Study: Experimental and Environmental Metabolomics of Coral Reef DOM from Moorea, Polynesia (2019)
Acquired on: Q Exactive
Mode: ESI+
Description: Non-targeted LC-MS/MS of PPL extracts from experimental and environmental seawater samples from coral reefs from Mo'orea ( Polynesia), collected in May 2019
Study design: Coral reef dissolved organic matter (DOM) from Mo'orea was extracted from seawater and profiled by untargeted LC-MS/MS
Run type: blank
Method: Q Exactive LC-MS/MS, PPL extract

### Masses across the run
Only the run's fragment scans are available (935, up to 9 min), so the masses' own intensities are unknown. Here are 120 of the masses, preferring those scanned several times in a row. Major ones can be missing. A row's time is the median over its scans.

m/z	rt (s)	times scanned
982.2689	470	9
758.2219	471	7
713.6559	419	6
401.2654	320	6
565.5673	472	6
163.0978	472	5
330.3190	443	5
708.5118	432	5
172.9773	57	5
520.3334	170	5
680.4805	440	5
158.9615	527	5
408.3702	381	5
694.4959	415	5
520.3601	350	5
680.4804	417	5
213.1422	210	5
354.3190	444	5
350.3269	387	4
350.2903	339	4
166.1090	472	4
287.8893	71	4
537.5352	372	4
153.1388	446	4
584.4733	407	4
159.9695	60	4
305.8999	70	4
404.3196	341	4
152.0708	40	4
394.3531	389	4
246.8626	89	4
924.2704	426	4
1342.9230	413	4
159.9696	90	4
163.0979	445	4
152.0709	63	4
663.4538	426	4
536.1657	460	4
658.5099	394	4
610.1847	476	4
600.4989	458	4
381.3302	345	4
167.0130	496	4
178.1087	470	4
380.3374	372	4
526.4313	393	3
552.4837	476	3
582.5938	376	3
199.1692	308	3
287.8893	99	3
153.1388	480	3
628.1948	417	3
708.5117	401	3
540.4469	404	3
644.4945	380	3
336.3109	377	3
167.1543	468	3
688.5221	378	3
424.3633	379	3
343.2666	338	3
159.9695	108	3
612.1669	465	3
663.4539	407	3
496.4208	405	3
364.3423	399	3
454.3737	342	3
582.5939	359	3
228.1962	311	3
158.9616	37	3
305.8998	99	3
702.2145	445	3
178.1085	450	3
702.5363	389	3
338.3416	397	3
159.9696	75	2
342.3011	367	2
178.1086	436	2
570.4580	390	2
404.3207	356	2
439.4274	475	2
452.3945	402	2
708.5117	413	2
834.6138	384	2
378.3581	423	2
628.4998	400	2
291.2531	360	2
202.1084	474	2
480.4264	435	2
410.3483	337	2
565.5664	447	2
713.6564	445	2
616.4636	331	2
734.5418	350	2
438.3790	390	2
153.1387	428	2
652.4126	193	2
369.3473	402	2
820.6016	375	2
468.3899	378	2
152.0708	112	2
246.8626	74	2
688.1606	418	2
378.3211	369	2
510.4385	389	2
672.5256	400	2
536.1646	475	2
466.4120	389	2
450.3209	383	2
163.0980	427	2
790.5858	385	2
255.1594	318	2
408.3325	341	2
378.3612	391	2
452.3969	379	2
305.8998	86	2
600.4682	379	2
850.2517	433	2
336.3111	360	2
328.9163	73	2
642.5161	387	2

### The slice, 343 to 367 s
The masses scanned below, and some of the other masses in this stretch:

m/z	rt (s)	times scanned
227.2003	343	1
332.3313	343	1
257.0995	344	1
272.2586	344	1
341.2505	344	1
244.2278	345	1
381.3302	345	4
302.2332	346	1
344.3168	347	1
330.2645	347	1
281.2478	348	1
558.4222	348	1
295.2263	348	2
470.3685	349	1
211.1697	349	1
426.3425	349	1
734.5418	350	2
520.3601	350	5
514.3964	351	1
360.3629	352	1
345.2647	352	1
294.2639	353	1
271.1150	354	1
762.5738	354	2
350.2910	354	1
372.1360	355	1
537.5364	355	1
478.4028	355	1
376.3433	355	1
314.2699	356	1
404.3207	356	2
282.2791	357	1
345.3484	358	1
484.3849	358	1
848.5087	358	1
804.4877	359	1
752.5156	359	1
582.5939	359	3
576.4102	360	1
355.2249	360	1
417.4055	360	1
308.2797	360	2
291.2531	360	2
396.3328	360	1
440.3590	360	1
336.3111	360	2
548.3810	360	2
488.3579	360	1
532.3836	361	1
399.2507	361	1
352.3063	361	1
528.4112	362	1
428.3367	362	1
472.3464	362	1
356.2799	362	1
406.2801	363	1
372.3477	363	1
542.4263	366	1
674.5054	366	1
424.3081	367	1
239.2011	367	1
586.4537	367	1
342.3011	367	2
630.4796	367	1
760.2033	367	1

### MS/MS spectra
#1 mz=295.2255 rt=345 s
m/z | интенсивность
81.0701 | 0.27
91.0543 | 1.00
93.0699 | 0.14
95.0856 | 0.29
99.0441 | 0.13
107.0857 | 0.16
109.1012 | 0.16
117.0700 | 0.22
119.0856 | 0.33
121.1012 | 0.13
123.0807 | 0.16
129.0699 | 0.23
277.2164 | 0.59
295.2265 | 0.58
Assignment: Best ion formula, uncertain: C18H31O3+. A better scan would help confirm this. Estimated probability 0.86.
Peak formulas, by exact mass:
- 295.2265 = C18H31O3+ (precursor)
- 277.2164 = C18H29O2+ (H2O lost)
- 129.0699 = C10H9+
- 123.0807 = C8H11O+ (C10H20O2 lost)
- 121.1012 = C9H13+ (C9H18O3 lost)
- 119.0856 = C9H11+ (C9H20O3 lost)
- 117.0700 = C9H9+
- 109.1012 = C8H13+ (C10H18O3 lost)
- 107.0857 = C8H11+ (C10H20O3 lost)
- 99.0441 = C5H7O2+ (C13H24O lost)
- 95.0856 = C7H11+
- 93.0699 = C7H9+
- 91.0543 = C7H7+
- 81.0701 = C6H9+

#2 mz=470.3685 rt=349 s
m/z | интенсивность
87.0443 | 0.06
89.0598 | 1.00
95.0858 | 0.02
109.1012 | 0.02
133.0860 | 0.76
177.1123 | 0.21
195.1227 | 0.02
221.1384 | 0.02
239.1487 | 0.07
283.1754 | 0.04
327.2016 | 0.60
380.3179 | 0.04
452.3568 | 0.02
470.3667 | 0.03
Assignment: [M+NH4]+ of C23H48O8; best candidate, uncertain: CCCCCCCCCOCCOCCOCCOCCOCCOCCOCCO. Estimated probability 0.60. Likely class: Organooxygen compounds.
Structure candidates for C23H48O8 [M+NH4]+, most likely first:
- 60% CCCCCCCCCOCCOCCOCCOCCOCCOCCOCCO
- 40% not listed
Peak formulas, by exact mass:
- 470.3667 = C23H52NO8+ (precursor)
- 327.2016 = C14H31O8+ (C9H21N lost)
- 239.1487 = C10H23O6+
- 177.1123 = C8H17O4+
- 89.0598 = C4H9O2+
- 87.0443 = C4H7O2+

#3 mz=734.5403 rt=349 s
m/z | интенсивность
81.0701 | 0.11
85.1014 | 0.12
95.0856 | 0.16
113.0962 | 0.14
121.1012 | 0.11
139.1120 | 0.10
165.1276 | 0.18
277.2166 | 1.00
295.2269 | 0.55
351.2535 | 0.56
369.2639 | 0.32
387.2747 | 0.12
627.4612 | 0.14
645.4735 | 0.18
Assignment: Tentative formulas, best first: C39H76NO11+ 0.72. Under C39H76NO11+: peaks explained: 645.4735 C39H65O7+, 387.2747 C21H39O6+, 369.2639 C21H37O5+, 351.2535 C21H35O4+, 295.2269 C18H31O3+, 277.2166 C18H29O2+, 165.1276 C11H17O+, 139.1120 C9H15O+, 121.1012 C9H13+, 113.0962 C7H13O+, 95.0856 C7H11+, 85.1014 C6H13+, 81.0701 C6H9+.

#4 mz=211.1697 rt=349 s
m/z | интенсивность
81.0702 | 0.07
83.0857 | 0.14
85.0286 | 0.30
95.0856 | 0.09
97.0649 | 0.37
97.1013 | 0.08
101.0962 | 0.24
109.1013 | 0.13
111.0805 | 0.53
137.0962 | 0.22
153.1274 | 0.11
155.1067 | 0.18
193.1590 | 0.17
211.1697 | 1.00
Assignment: The ion is C13H23O2+. Estimated probability 1.00.
Peak formulas, by exact mass:
- 211.1697 = C13H23O2+ (precursor)
- 193.1590 = C13H21O+ (H2O lost)
- 155.1067 = C9H15O2+ (C4H8 lost)
- 153.1274 = C10H17O+ (C3H6O lost)
- 137.0962 = C9H13O+ (C4H10O lost)
- 111.0805 = C7H11O+ (C6H12O lost)
- 109.1013 = C8H13+ (C5H10O2 lost)
- 101.0962 = C6H13O+ (C7H10O lost)
- 97.1013 = C7H13+ (C6H10O2 lost)
- 97.0649 = C6H9O+ (C7H14O lost)
- 95.0856 = C7H11+ (C6H12O2 lost)
- 85.0286 = C4H5O2+ (C9H18 lost)
- 83.0857 = C6H11+ (C7H12O2 lost)
- 81.0702 = C6H9+ (C7H14O2 lost)

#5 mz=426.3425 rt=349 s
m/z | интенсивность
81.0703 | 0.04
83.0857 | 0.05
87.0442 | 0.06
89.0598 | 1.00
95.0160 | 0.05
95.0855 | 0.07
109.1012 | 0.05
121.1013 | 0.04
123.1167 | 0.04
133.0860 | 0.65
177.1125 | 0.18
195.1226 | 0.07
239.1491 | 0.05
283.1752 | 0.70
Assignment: Likely formula C21H44O7 ([M+NH4]+, ion C21H48NO7+). Estimated probability 0.90. Likely class: Organooxygen compounds.
Structure candidates for C21H44O7 [M+NH4]+, most likely first:
- 7% CCCCCCC(CC)OCCOCCOCCOCCOCCOCCO
- 6% CCCCCCCC(C)OCCOCCOCCOCCOCCOCCO (in silico)
- 5% CCCCCCCCCOCCOCCOCCOCCOCCOCCO
- 4% CCCCC(CCCC)OCCOCCOCCOCCOCCOCCO (in silico)
- 3% CCCCCC(CCC)OCCOCCOCCOCCOCCOCCO
- 75% not listed
Peak formulas, by exact mass:
- 283.1752 = C12H27O7+ (C9H21N lost)
- 239.1491 = C10H23O6+ (C11H25NO lost)
- 195.1226 = C8H19O5+
- 177.1125 = C8H17O4+
- 121.1013 = C9H13+
- 109.1012 = C8H13+
- 95.0855 = C7H11+
- 89.0598 = C4H9O2+
- 87.0442 = C4H7O2+
- 83.0857 = C6H11+

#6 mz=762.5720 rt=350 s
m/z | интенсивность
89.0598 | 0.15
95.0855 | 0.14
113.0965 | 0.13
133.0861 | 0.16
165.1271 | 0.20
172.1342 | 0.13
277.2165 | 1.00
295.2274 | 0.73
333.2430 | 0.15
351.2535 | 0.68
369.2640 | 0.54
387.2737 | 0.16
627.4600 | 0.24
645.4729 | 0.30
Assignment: Low-mass fragments fit 113.0965 C7H13O+, 95.0855 C7H11+, 89.0598 C4H9O2+.

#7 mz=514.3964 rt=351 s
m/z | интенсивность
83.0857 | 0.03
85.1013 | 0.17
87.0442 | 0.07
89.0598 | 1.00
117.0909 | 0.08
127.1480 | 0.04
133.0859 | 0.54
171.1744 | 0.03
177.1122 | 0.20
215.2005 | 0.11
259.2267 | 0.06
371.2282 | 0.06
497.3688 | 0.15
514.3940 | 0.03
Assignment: [M+NH4]+ of C25H52O9; best candidate, uncertain: CCCCCCCCCOCCOCCOCCOCCOCCOCCOCCOCCO. Estimated probability 0.65. Likely class: Organooxygen compounds.
Structure candidates for C25H52O9 [M+NH4]+, most likely first:
- 65% CCCCCCCCCOCCOCCOCCOCCOCCOCCOCCOCCO
- 35% not listed
Peak formulas, by exact mass:
- 514.3940 = C25H56NO9+ (precursor)
- 497.3688 = C25H53O9+ (NH3 lost)
- 371.2282 = C16H35O9+ (C9H21N lost)
- 259.2267 = C15H31O3+
- 215.2005 = C13H27O2+
- 177.1122 = C8H17O4+
- 117.0909 = C6H13O2+
- 89.0598 = C4H9O2+
- 87.0442 = C4H7O2+
- 85.1013 = C6H13+

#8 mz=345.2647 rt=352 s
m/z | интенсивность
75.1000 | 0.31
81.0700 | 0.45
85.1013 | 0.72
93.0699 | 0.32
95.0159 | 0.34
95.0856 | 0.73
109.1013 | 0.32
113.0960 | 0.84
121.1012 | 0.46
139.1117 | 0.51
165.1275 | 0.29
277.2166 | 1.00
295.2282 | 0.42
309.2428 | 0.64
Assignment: Tentatively the lipid FA 18:1;O3 methyl ester (C19H36O5, [M+H]+). Estimated probability 0.54.
Peak formulas, by exact mass:
- 309.2428 = C19H33O3+ (2 H2O lost)
- 295.2282 = C18H31O3+
- 277.2166 = C18H29O2+
- 165.1275 = C11H17O+
- 139.1117 = C9H15O+
- 121.1012 = C9H13+
- 113.0960 = C7H13O+
- 109.1013 = C8H13+
- 95.0856 = C7H11+
- 93.0699 = C7H9+
- 85.1013 = C6H13+
- 81.0700 = C6H9+

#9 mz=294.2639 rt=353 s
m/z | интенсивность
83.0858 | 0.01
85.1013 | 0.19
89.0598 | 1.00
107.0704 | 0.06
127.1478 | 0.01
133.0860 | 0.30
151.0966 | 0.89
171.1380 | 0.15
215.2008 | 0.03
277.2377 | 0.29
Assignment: Likely formula C15H32O4 ([M+NH4]+, ion C15H36NO4+). Estimated probability 0.99. Likely class: Organooxygen compounds.
Structure candidates for C15H32O4 [M+NH4]+, most likely first:
- 45% 2-[2-(2-nonoxyethoxy)ethoxy]ethanol, CCCCCCCCCOCCOCCOCCO
- 4% 2-[2-[2-(7-methyloctoxy)ethoxy]ethoxy]ethanol, CC(C)CCCCCCOCCOCCOCCO
- 51% not listed
Peak formulas, by exact mass:
- 277.2377 = C15H33O4+ (NH3 lost)
- 151.0966 = C6H15O4+ (C9H21N lost)
- 107.0704 = C4H11O3+ (C11H25NO lost)
- 85.1013 = C6H13+

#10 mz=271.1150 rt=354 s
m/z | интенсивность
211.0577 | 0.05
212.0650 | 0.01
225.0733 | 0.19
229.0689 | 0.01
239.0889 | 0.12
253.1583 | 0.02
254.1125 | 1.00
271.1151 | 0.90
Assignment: Tentative formulas, best first: C17H19OS+ 0.75; C11H20NaO6+ 0.09. Under C17H19OS+: fragments: 239.0889 C16H15S+, 225.0733 C15H13S+, 211.0577 C14H11S+. Neutral losses: CH4O to 239.0889, C2H6O to 225.0733.

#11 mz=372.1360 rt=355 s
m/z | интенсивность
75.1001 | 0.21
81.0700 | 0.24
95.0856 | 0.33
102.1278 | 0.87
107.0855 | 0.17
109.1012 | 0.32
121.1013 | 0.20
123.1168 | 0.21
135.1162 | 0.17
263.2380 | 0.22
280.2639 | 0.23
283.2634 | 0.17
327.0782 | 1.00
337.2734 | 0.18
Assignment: Tentative formulas, best first: C19H19FN3O4+ 0.33. Neutral losses: C2H7N to 327.0782. Low-mass fragments fit 123.1168 C9H15+, 121.1013 C9H13+, 109.1012 C8H13+, 107.0855 C8H11+, 102.1278 C6H16N+, 95.0856 C7H11+, 81.0700 C6H9+.

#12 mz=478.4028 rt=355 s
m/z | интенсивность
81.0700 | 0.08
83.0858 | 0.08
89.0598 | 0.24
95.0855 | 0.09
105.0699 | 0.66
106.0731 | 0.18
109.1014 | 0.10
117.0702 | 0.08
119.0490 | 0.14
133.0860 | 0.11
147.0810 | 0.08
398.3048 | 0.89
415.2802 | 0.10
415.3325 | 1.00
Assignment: Low-mass fragments fit 117.0702 C9H9+, 109.1014 C8H13+, 105.0699 C8H9+, 95.0855 C7H11+, 89.0598 C4H9O2+, 83.0858 C6H11+, 81.0700 C6H9+.

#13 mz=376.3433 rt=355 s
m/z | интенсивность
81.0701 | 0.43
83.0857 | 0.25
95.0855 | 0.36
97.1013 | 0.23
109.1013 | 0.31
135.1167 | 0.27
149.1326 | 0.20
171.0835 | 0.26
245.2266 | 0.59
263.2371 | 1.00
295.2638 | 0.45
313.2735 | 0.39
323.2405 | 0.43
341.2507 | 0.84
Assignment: Likely formula C21H42O4 ([M+NH4]+, ion C21H46NO4+). Estimated probability 0.92. Likely class: Fatty Acyls.
Structure candidates for C21H42O4 [M+NH4]+, most likely first:
- 6% methyl 9,10-dimethoxyoctadecanoate, CCCCCCCCC(OC)C(CCCCCCCC(=O)OC)OC
- 5% CCCCCCC(CCC(CCCCCCCC(=O)OC)OC)OC (in silico)
- 89% not listed
Peak formulas, by exact mass:
- 313.2735 = C19H37O3+
- 295.2638 = C19H35O2+
- 263.2371 = C18H31O+
- 245.2266 = C18H29+
- 149.1326 = C11H17+
- 135.1167 = C10H15+
- 109.1013 = C8H13+
- 97.1013 = C7H13+
- 95.0855 = C7H11+
- 83.0857 = C6H11+
- 81.0701 = C6H9+

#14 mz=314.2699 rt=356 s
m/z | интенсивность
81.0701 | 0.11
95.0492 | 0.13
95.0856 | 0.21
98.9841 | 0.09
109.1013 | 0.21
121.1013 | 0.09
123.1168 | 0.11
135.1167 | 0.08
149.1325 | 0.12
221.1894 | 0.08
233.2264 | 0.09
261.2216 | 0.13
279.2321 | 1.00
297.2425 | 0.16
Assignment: Likely formula C18H32O3 ([M+NH4]+, ion C18H36NO3+). Estimated probability 0.95.
Peak formulas, by exact mass:
- 297.2425 = C18H33O3+ (NH3 lost)
- 279.2321 = C18H31O2+ (H2O + NH3 lost)
- 261.2216 = C18H29O+ (2 H2O + NH3 lost)
- 233.2264 = C17H29+
- 221.1894 = C15H25O+
- 149.1325 = C11H17+
- 135.1167 = C10H15+
- 123.1168 = C9H15+ (C9H21NO3 lost)
- 121.1013 = C9H13+
- 109.1013 = C8H13+
- 95.0856 = C7H11+
- 95.0492 = C6H7O+
- 81.0701 = C6H9+

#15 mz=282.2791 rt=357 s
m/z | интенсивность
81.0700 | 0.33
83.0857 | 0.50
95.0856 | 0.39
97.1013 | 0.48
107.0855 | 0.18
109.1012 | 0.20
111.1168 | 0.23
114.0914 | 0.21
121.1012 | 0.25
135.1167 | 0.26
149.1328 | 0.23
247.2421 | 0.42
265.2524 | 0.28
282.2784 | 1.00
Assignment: The ion is C18H36NO+. Estimated probability 1.00. Likely class: Fatty Acyls. May be an in-source fragment.
Peak formulas, by exact mass:
- 282.2784 = C18H36NO+ (precursor)
- 265.2524 = C18H33O+ (NH3 lost)
- 247.2421 = C18H31+ (H2O + NH3 lost)
- 149.1328 = C11H17+
- 135.1167 = C10H15+
- 121.1012 = C9H13+
- 114.0914 = C6H12NO+ (C12H24 lost)
- 111.1168 = C8H15+ (C10H21NO lost)
- 109.1012 = C8H13+ (C10H23NO lost)
- 107.0855 = C8H11+
- 97.1013 = C7H13+ (C11H23NO lost)
- 95.0856 = C7H11+ (C11H25NO lost)
- 83.0857 = C6H11+ (C12H25NO lost)
- 81.0700 = C6H9+

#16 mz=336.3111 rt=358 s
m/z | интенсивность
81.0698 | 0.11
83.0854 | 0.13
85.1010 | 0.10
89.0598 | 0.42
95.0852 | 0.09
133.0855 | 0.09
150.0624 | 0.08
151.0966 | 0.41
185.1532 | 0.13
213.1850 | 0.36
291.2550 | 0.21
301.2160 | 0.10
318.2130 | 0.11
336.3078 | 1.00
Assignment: Low-mass fragments fit 95.0852 C7H11+, 89.0598 C4H9O2+, 85.1010 C6H13+, 83.0854 C6H11+, 81.0698 C6H9+.

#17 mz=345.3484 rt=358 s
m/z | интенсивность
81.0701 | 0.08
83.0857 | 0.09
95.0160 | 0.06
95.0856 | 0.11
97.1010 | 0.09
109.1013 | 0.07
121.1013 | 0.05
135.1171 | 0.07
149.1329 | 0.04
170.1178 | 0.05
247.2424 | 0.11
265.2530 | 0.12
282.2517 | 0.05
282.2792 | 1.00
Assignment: Tentative formulas, best first: C20H45N2O2+ 0.09. Low-mass fragments fit 135.1171 C10H15+, 121.1013 C9H13+, 109.1013 C8H13+, 97.1010 C7H13+, 95.0856 C7H11+, 83.0857 C6H11+, 81.0701 C6H9+.

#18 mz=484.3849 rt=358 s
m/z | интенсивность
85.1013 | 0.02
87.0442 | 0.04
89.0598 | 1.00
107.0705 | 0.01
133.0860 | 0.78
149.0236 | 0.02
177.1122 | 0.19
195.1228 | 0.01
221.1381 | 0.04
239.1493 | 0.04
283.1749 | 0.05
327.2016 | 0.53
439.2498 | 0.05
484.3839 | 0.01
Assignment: Tentatively CCCCCCCCCCOCCOCCOCCOCCOCCOCCOCCO or a related isomer (C24H50O8, [M+NH4]+). Estimated probability 0.63. Likely class: Organooxygen compounds.
Peak formulas, by exact mass:
- 484.3839 = C24H54NO8+ (precursor)
- 327.2016 = C14H31O8+ (C10H23N lost)
- 283.1749 = C12H27O7+
- 239.1493 = C10H23O6+
- 177.1122 = C8H17O4+
- 89.0598 = C4H9O2+

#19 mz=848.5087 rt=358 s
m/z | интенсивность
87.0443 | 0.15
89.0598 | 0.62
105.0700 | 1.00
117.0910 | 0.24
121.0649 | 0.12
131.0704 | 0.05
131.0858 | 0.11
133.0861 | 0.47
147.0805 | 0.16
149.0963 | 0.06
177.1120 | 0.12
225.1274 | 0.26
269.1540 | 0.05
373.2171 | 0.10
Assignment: Low-mass fragments fit 149.0963 C10H13O+, 131.0858 C10H11+, 121.0649 C8H9O+, 117.0910 C6H13O2+, 105.0700 C8H9+, 89.0598 C4H9O2+, 87.0443 C4H7O2+.

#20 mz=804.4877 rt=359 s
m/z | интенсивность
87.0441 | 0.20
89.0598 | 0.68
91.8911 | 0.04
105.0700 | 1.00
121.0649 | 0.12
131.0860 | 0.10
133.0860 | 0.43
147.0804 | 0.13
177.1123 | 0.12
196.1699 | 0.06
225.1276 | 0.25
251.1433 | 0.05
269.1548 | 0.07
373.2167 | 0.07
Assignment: Likely formula C44H66O12 ([M+NH4]+, ion C44H70NO12+). Estimated probability 0.71.
Peak formulas, by exact mass:
- 373.2167 = C26H29O2+
- 269.1548 = C18H21O2+
- 251.1433 = C18H19O+
- 225.1276 = C16H17O+
- 196.1699 = C12H22NO+
- 147.0804 = C10H11O+
- 131.0860 = C10H11+
- 121.0649 = C8H9O+
- 105.0700 = C8H9+
- 87.0441 = C4H7O2+

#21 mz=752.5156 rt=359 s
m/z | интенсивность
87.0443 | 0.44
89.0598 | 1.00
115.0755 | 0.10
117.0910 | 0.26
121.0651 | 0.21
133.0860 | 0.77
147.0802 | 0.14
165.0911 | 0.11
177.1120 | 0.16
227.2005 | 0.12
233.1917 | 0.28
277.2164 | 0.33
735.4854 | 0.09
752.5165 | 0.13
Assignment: [M+NH4]+ of C38H70O13; best candidate, uncertain: CC(C)(C)CC(C)(C)c1ccc(OCCOCCOCCOCCOCCOCCOCCOCCOCCOCCOCCOCCO)cc1. Estimated probability 0.57.
Structure candidates for C38H70O13 [M+NH4]+, most likely first:
- 57% CC(C)(C)CC(C)(C)c1ccc(OCCOCCOCCOCCOCCOCCOCCOCCOCCOCCOCCOCCO)cc1
- 8% CCCCCCCCc1ccc(OCCOCCOCCOCCOCCOCCOCCOCCOCCOCCOCCOCCO)cc1
- 35% not listed
Peak formulas, by exact mass:
- 752.5165 = C38H74NO13+ (precursor)
- 277.2164 = C18H29O2+
- 227.2005 = C14H27O2+
- 177.1120 = C8H17O4+
- 165.0911 = C10H13O2+
- 147.0802 = C10H11O+
- 121.0651 = C8H9O+
- 117.0910 = C6H13O2+
- 115.0755 = C6H11O2+
- 89.0598 = C4H9O2+
- 87.0443 = C4H7O2+

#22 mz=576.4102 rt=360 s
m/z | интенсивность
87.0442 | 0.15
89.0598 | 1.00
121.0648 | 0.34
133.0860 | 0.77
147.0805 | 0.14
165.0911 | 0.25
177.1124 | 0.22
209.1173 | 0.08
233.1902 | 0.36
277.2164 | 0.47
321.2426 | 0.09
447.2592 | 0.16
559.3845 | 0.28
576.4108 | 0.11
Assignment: [M+NH4]+ of C30H54O9; best candidate, uncertain: Anapoe-X-114, CC(C)(C)CC(C)(C)c1ccc(OCCOCCOCCOCCOCCOCCOCCOCCO)cc1. Estimated probability 0.53.
Structure candidates for C30H54O9 [M+NH4]+, most likely first:
- 53% Anapoe-X-114, CC(C)(C)CC(C)(C)c1ccc(OCCOCCOCCOCCOCCOCCOCCOCCO)cc1
- 11% CCCCCCCCc1ccc(OCCOCCOCCOCCOCCOCCOCCOCCO)cc1
- 36% not listed
Peak formulas, by exact mass:
- 576.4108 = C30H58NO9+ (precursor)
- 559.3845 = C30H55O9+ (NH3 lost)
- 447.2592 = C22H39O9+ (C8H19N lost)
- 277.2164 = C18H29O2+
- 233.1902 = C16H25O+
- 209.1173 = C12H17O3+
- 177.1124 = C8H17O4+
- 165.0911 = C10H13O2+
- 147.0805 = C10H11O+
- 121.0648 = C8H9O+
- 89.0598 = C4H9O2+
- 87.0442 = C4H7O2+

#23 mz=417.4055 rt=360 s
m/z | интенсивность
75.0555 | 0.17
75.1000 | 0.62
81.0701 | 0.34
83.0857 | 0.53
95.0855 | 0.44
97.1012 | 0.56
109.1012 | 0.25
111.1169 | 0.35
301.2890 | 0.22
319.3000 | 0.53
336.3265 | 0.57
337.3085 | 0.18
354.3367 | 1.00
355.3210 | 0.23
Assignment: Low-mass fragments fit 111.1169 C8H15+, 109.1012 C8H13+, 97.1012 C7H13+, 95.0855 C7H11+, 83.0857 C6H11+, 81.0701 C6H9+, 75.0555 C2H7N2O+.

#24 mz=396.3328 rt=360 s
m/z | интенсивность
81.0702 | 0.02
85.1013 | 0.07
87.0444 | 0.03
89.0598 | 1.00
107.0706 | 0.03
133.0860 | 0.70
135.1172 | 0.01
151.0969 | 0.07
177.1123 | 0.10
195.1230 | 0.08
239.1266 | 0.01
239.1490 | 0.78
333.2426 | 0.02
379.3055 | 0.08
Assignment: Likely formula C20H42O6 ([M+NH4]+, ion C20H46NO6+). Estimated probability 0.94. Likely class: Organooxygen compounds.
Structure candidates for C20H42O6 [M+NH4]+, most likely first:
- 52% 2-[2-[2-[2-(2-decoxyethoxy)ethoxy]ethoxy]ethoxy]ethanol, CCCCCCCCCCOCCOCCOCCOCCOCCO
- 6% CCCCC(C)CCCCOCCOCCOCCOCCOCCO
- 5% CCCCCCC(C)CCOCCOCCOCCOCCOCCO
- 4% CC(C)CCCCCCCOCCOCCOCCOCCOCCO
- 4% CCCCCC(C)CCCOCCOCCOCCOCCOCCO
- 29% not listed
Peak formulas, by exact mass:
- 379.3055 = C20H43O6+ (NH3 lost)
- 239.1490 = C10H23O6+ (C10H23N lost)
- 195.1230 = C8H19O5+
- 177.1123 = C8H17O4+
- 151.0969 = C6H15O4+
- 89.0598 = C4H9O2+
- 85.1013 = C6H13+

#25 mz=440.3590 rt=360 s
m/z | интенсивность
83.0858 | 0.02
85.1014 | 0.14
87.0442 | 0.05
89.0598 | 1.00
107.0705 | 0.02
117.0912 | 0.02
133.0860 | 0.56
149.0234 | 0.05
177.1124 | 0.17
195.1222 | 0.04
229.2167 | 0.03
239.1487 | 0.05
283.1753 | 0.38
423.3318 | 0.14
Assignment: Likely formula C22H46O7 ([M+NH4]+, ion C22H50NO7+). Estimated probability 0.99. Likely class: Organooxygen compounds.
Structure candidates for C22H46O7 [M+NH4]+, most likely first:
- 45% CCCCCCCCCCOCCOCCOCCOCCOCCOCCO
- 6% CC(C)CCCCCCCOCCOCCOCCOCCOCCOCCO
- 49% not listed
Peak formulas, by exact mass:
- 423.3318 = C22H47O7+ (NH3 lost)
- 283.1753 = C12H27O7+ (C10H23N lost)
- 239.1487 = C10H23O6+
- 177.1124 = C8H17O4+
- 89.0598 = C4H9O2+
- 87.0442 = C4H7O2+
- 85.1014 = C6H13+

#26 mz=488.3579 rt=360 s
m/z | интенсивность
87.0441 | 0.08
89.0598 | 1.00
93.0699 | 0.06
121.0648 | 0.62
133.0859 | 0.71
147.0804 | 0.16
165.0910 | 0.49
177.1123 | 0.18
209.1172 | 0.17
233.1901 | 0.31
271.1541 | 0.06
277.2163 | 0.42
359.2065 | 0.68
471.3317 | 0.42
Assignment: Likely CC(C)(C)CC(C)(C)c1ccc(OCCOCCOCCOCCOCCOCCO)cc1 (C26H46O7, [M+NH4]+). Estimated probability 0.78. Likely class: Benzene and substituted derivatives.
Structure candidates for C26H46O7 [M+NH4]+, most likely first:
- 78% CC(C)(C)CC(C)(C)c1ccc(OCCOCCOCCOCCOCCOCCO)cc1
- 22% not listed
Peak formulas, by exact mass:
- 471.3317 = C26H47O7+ (NH3 lost)
- 359.2065 = C18H31O7+ (C8H19N lost)
- 271.1541 = C14H23O5+
- 233.1901 = C16H25O+
- 209.1172 = C12H17O3+
- 165.0910 = C10H13O2+
- 147.0804 = C10H11O+
- 121.0648 = C8H9O+
- 93.0699 = C7H9+
- 87.0441 = C4H7O2+

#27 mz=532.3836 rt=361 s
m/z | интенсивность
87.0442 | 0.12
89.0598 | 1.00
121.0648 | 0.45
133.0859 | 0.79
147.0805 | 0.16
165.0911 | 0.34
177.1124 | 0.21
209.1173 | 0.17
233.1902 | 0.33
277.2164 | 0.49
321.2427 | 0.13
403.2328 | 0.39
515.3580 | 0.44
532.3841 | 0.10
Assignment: Likely CC(C)(C)CC(C)(C)c1ccc(OCCOCCOCCOCCOCCOCCOCCO)cc1 (C28H50O8, [M+NH4]+). Estimated probability 0.74. Likely class: Benzene and substituted derivatives.
Structure candidates for C28H50O8 [M+NH4]+, most likely first:
- 74% CC(C)(C)CC(C)(C)c1ccc(OCCOCCOCCOCCOCCOCCOCCO)cc1
- 26% not listed
Peak formulas, by exact mass:
- 532.3841 = C28H54NO8+ (precursor)
- 515.3580 = C28H51O8+ (NH3 lost)
- 403.2328 = C20H35O8+ (C8H19N lost)
- 277.2164 = C18H29O2+
- 233.1902 = C16H25O+
- 209.1173 = C12H17O3+
- 165.0911 = C10H13O2+
- 147.0805 = C10H11O+
- 121.0648 = C8H9O+
- 87.0442 = C4H7O2+

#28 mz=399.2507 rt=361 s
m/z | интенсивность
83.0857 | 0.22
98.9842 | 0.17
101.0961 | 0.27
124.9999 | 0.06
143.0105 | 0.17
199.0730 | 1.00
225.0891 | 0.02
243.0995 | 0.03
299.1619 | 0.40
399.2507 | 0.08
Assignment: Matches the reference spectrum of Tri(butoxyethyl)phosphate. Formula C18H39O7P, ion [M+H]+, structure C(CC)COCCOP(=O)(OCCOCCCC)OCCOCCCC. A positional isomer or stereoisomer could give the same spectrum. Compound class: Organic phosphoric acids and derivatives.
Peak formulas, by exact mass:
- 399.2507 = C18H40O7P+ (precursor)
- 299.1619 = C12H28O6P+ (C6H12O lost)
- 243.0995 = C8H20O6P+ (C10H20O lost)
- 225.0891 = C8H18O5P+ (C10H22O2 lost)
- 199.0730 = C6H16O5P+
- 143.0105 = C2H8O5P+
- 124.9999 = C2H6O4P+
- 101.0961 = C6H13O+
- 98.9842 = H4O4P+
- 83.0857 = C6H11+

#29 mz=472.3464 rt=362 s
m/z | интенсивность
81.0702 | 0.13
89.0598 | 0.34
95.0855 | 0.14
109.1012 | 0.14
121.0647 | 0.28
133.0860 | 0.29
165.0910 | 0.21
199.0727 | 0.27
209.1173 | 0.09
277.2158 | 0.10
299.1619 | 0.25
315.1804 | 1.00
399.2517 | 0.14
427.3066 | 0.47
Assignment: Low-mass fragments fit 121.0647 C8H9O+, 109.1012 C8H13+, 95.0855 C7H11+, 89.0598 C4H9O2+, 81.0702 C6H9+.

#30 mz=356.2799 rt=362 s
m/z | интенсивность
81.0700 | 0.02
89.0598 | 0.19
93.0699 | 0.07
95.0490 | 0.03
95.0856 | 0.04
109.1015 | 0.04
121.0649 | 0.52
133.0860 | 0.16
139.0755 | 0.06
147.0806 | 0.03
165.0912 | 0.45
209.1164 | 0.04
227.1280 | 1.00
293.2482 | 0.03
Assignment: [M+NH4]+ of C20H34O4; best candidate, uncertain: CC(C)(C)CC(C)(C)c1ccc(OCCOCCOCCO)cc1. Estimated probability 0.63.
Structure candidates for C20H34O4 [M+NH4]+, most likely first:
- 63% CC(C)(C)CC(C)(C)c1ccc(OCCOCCOCCO)cc1
- 6% CCCCCC(C)(C)c1ccc(OCCOCCOCCO)cc1
- 31% not listed
Peak formulas, by exact mass:
- 227.1280 = C12H19O4+ (C8H19N lost)
- 165.0912 = C10H13O2+
- 139.0755 = C8H11O2+
- 121.0649 = C8H9O+
- 95.0856 = C7H11+
- 93.0699 = C7H9+

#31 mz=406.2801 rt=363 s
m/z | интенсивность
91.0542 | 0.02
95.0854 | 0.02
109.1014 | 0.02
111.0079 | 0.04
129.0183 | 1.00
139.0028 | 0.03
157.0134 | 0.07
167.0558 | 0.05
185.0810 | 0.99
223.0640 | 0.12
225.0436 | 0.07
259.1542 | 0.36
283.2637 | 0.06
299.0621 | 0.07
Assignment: Tentatively CCCCCCOC(=O)C(O)(CC(=O)OCCCC)CC(=O)OCCCC or a related isomer (C20H36O7, [M+NH4]+). Estimated probability 0.52. Likely class: Carboxylic acids and derivatives.
Structure candidates for C20H36O7 [M+NH4]+, most likely first:
- 25% CCCCCCOC(=O)C(O)(CC(=O)OCCCC)CC(=O)OCCCC
- 10% CCCCCCOC(=O)CC(O)(CC(=O)OCCCC)C(=O)OCCCC (in silico)
- 65% not listed
Peak formulas, by exact mass:
- 283.2637 = C18H35O2+ (C2H5NO5 lost)
- 259.1542 = C13H23O5+ (C7H17NO2 lost)
- 185.0810 = C9H13O4+
- 167.0558 = C5H11O6+
- 157.0134 = C6H5O5+
- 129.0183 = C5H5O4+
- 111.0079 = C5H3O3+

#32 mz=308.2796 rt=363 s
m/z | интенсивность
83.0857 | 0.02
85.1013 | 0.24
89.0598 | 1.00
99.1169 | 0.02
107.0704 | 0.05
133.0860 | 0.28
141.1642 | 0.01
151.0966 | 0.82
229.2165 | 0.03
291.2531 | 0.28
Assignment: Tentatively 2-[2-(2-decoxyethoxy)ethoxy]ethanol, CCCCCCCCCCOCCOCCOCCO or a related isomer (C16H34O4, [M+NH4]+). Estimated probability 0.56. Likely class: Organooxygen compounds.
Peak formulas, by exact mass:
- 291.2531 = C16H35O4+ (NH3 lost)
- 151.0966 = C6H15O4+ (C10H23N lost)
- 107.0704 = C4H11O3+
- 85.1013 = C6H13+

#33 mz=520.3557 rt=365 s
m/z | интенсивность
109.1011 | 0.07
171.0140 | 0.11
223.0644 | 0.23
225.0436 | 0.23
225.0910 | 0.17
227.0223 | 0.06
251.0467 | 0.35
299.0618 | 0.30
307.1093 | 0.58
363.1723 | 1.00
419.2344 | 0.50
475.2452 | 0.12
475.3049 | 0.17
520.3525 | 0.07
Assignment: [M+NH4]+ of C30H47O4P; best candidate, uncertain: bis(2,4-ditert-butylphenyl) ethyl phosphate, CCOP(=O)(Oc1ccc(C(C)(C)C)cc1C(C)(C)C)Oc1ccc(C(C)(C)C)cc1C(C)(C)C. A better scan would help confirm this. Estimated probability 0.68.
Structure candidates for C30H47O4P [M+NH4]+, most likely first:
- 68% bis(2,4-ditert-butylphenyl) ethyl phosphate, CCOP(=O)(Oc1ccc(C(C)(C)C)cc1C(C)(C)C)Oc1ccc(C(C)(C)C)cc1C(C)(C)C
- 32% not listed
Peak formulas, by exact mass:
- 520.3525 = C30H51NO4P+ (precursor)
- 419.2344 = C24H36O4P+ (C6H15N lost)
- 363.1723 = C20H28O4P+ (C10H23N lost)
- 307.1093 = C16H20O4P+
- 251.0467 = C12H12O4P+
- 109.1011 = C8H13+

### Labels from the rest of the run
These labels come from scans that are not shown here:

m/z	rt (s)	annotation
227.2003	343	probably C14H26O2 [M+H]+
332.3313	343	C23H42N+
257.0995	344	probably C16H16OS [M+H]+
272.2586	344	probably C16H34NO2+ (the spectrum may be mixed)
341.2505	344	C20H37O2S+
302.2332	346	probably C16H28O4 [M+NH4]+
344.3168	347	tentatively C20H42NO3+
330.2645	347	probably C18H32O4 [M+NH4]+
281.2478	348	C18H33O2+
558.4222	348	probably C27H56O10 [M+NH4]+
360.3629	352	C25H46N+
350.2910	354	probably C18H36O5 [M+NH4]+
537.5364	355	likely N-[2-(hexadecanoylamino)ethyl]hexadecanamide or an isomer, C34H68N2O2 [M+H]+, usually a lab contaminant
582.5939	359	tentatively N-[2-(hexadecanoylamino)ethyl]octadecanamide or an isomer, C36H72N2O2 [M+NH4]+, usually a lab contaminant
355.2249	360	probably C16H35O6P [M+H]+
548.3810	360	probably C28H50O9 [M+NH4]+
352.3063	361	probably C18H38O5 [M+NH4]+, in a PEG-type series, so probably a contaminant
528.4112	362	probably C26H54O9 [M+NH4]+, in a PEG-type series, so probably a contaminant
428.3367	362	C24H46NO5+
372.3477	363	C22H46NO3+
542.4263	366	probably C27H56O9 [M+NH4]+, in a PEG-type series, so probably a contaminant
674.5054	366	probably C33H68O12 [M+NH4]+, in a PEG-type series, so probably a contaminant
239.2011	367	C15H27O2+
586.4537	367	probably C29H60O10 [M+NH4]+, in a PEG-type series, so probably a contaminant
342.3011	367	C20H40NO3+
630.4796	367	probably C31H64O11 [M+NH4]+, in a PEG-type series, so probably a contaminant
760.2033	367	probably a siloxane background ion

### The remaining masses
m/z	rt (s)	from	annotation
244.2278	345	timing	probably [M+NH4]+ of the molecule that gives 227.2003 (C14H26O2)
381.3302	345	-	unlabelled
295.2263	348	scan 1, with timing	probably [M+H-H2O]+ of the molecule that gives 330.2645 (C18H32O4)
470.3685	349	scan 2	tentatively CCCCCCCCCOCCOCCOCCOCCOCCOCCOCCO, C23H48O8 [M+NH4]+, usually a lab contaminant
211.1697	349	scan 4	C13H23O2+
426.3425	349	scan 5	probably C21H44O7 [M+NH4]+
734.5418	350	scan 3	unlabelled
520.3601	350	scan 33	tentatively bis(2,4-ditert-butylphenyl) ethyl phosphate, C30H47O4P [M+NH4]+, usually a lab contaminant
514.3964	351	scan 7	tentatively CCCCCCCCCOCCOCCOCCOCCOCCOCCOCCOCCO, C25H52O9 [M+NH4]+, usually a lab contaminant
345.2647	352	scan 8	tentatively FA 18:1;O3 methyl ester, C19H36O5 [M+H]+
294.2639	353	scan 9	probably C15H32O4 [M+NH4]+
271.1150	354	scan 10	unlabelled
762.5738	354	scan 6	unlabelled
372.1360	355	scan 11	unlabelled
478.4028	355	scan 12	unlabelled
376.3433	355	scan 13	probably C21H42O4 [M+NH4]+
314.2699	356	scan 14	probably C18H32O3 [M+NH4]+
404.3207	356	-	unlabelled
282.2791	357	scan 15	C18H36NO+
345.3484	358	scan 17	unlabelled
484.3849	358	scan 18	tentatively CCCCCCCCCCOCCOCCOCCOCCOCCOCCOCCO or an isomer, C24H50O8 [M+NH4]+, usually a lab contaminant
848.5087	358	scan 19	unlabelled
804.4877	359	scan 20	probably C44H66O12 [M+NH4]+
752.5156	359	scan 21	tentatively CC(C)(C)CC(C)(C)c1ccc(OCCOCCOCCOCCOCCOCCOCCOCCOCCOCCOCCOCCO)cc1, C38H70O13 [M+NH4]+, usually a lab contaminant
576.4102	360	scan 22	tentatively Anapoe-X-114, C30H54O9 [M+NH4]+, usually a lab contaminant
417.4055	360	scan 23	unlabelled
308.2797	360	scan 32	tentatively 2-[2-(2-decoxyethoxy)ethoxy]ethanol or an isomer, C16H34O4 [M+NH4]+, usually a lab contaminant
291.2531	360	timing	probably [M+H]+ of the molecule that gives 308.2797 (tentatively 2-[2-(2-decoxyethoxy)ethoxy]ethanol or an isomer), usually a lab contaminant
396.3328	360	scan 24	probably C20H42O6 [M+NH4]+, in a PEG-type series, so probably a contaminant
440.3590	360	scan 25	probably C22H46O7 [M+NH4]+, in a PEG-type series, so probably a contaminant
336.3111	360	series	likely an ethoxylated polymer, in a series with steps of C2H4O
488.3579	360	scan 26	likely CC(C)(C)CC(C)(C)c1ccc(OCCOCCOCCOCCOCCOCCO)cc1, C26H46O7 [M+NH4]+, usually a lab contaminant
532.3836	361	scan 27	likely CC(C)(C)CC(C)(C)c1ccc(OCCOCCOCCOCCOCCOCCOCCO)cc1, C28H50O8 [M+NH4]+, usually a lab contaminant
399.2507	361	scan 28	putatively Tri(butoxyethyl)phosphate, C18H39O7P [M+H]+, usually a lab contaminant
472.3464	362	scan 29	unlabelled
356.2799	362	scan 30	tentatively CC(C)(C)CC(C)(C)c1ccc(OCCOCCOCCO)cc1, C20H34O4 [M+NH4]+, usually a lab contaminant
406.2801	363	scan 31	tentatively CCCCCCOC(=O)C(O)(CC(=O)OCCCC)CC(=O)OCCCC or an isomer, C20H36O7 [M+NH4]+, usually a lab contaminant
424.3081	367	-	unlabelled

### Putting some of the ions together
- At 343 s, 2 masses probably come from one molecule, C14H26O2: 227.2003 [M+H]+ and 244.2278 [M+NH4]+.
- At 347 s, 2 masses probably come from one molecule, C18H32O4: 330.2645 [M+NH4]+ and 295.2263 [M+H-H2O]+.
- At 360 s, 2 masses probably come from one molecule, tentatively 2-[2-(2-decoxyethoxy)ethoxy]ethanol or an isomer (C16H34O4), usually a lab contaminant: 308.2797 [M+NH4]+ and 291.2531 [M+H]+.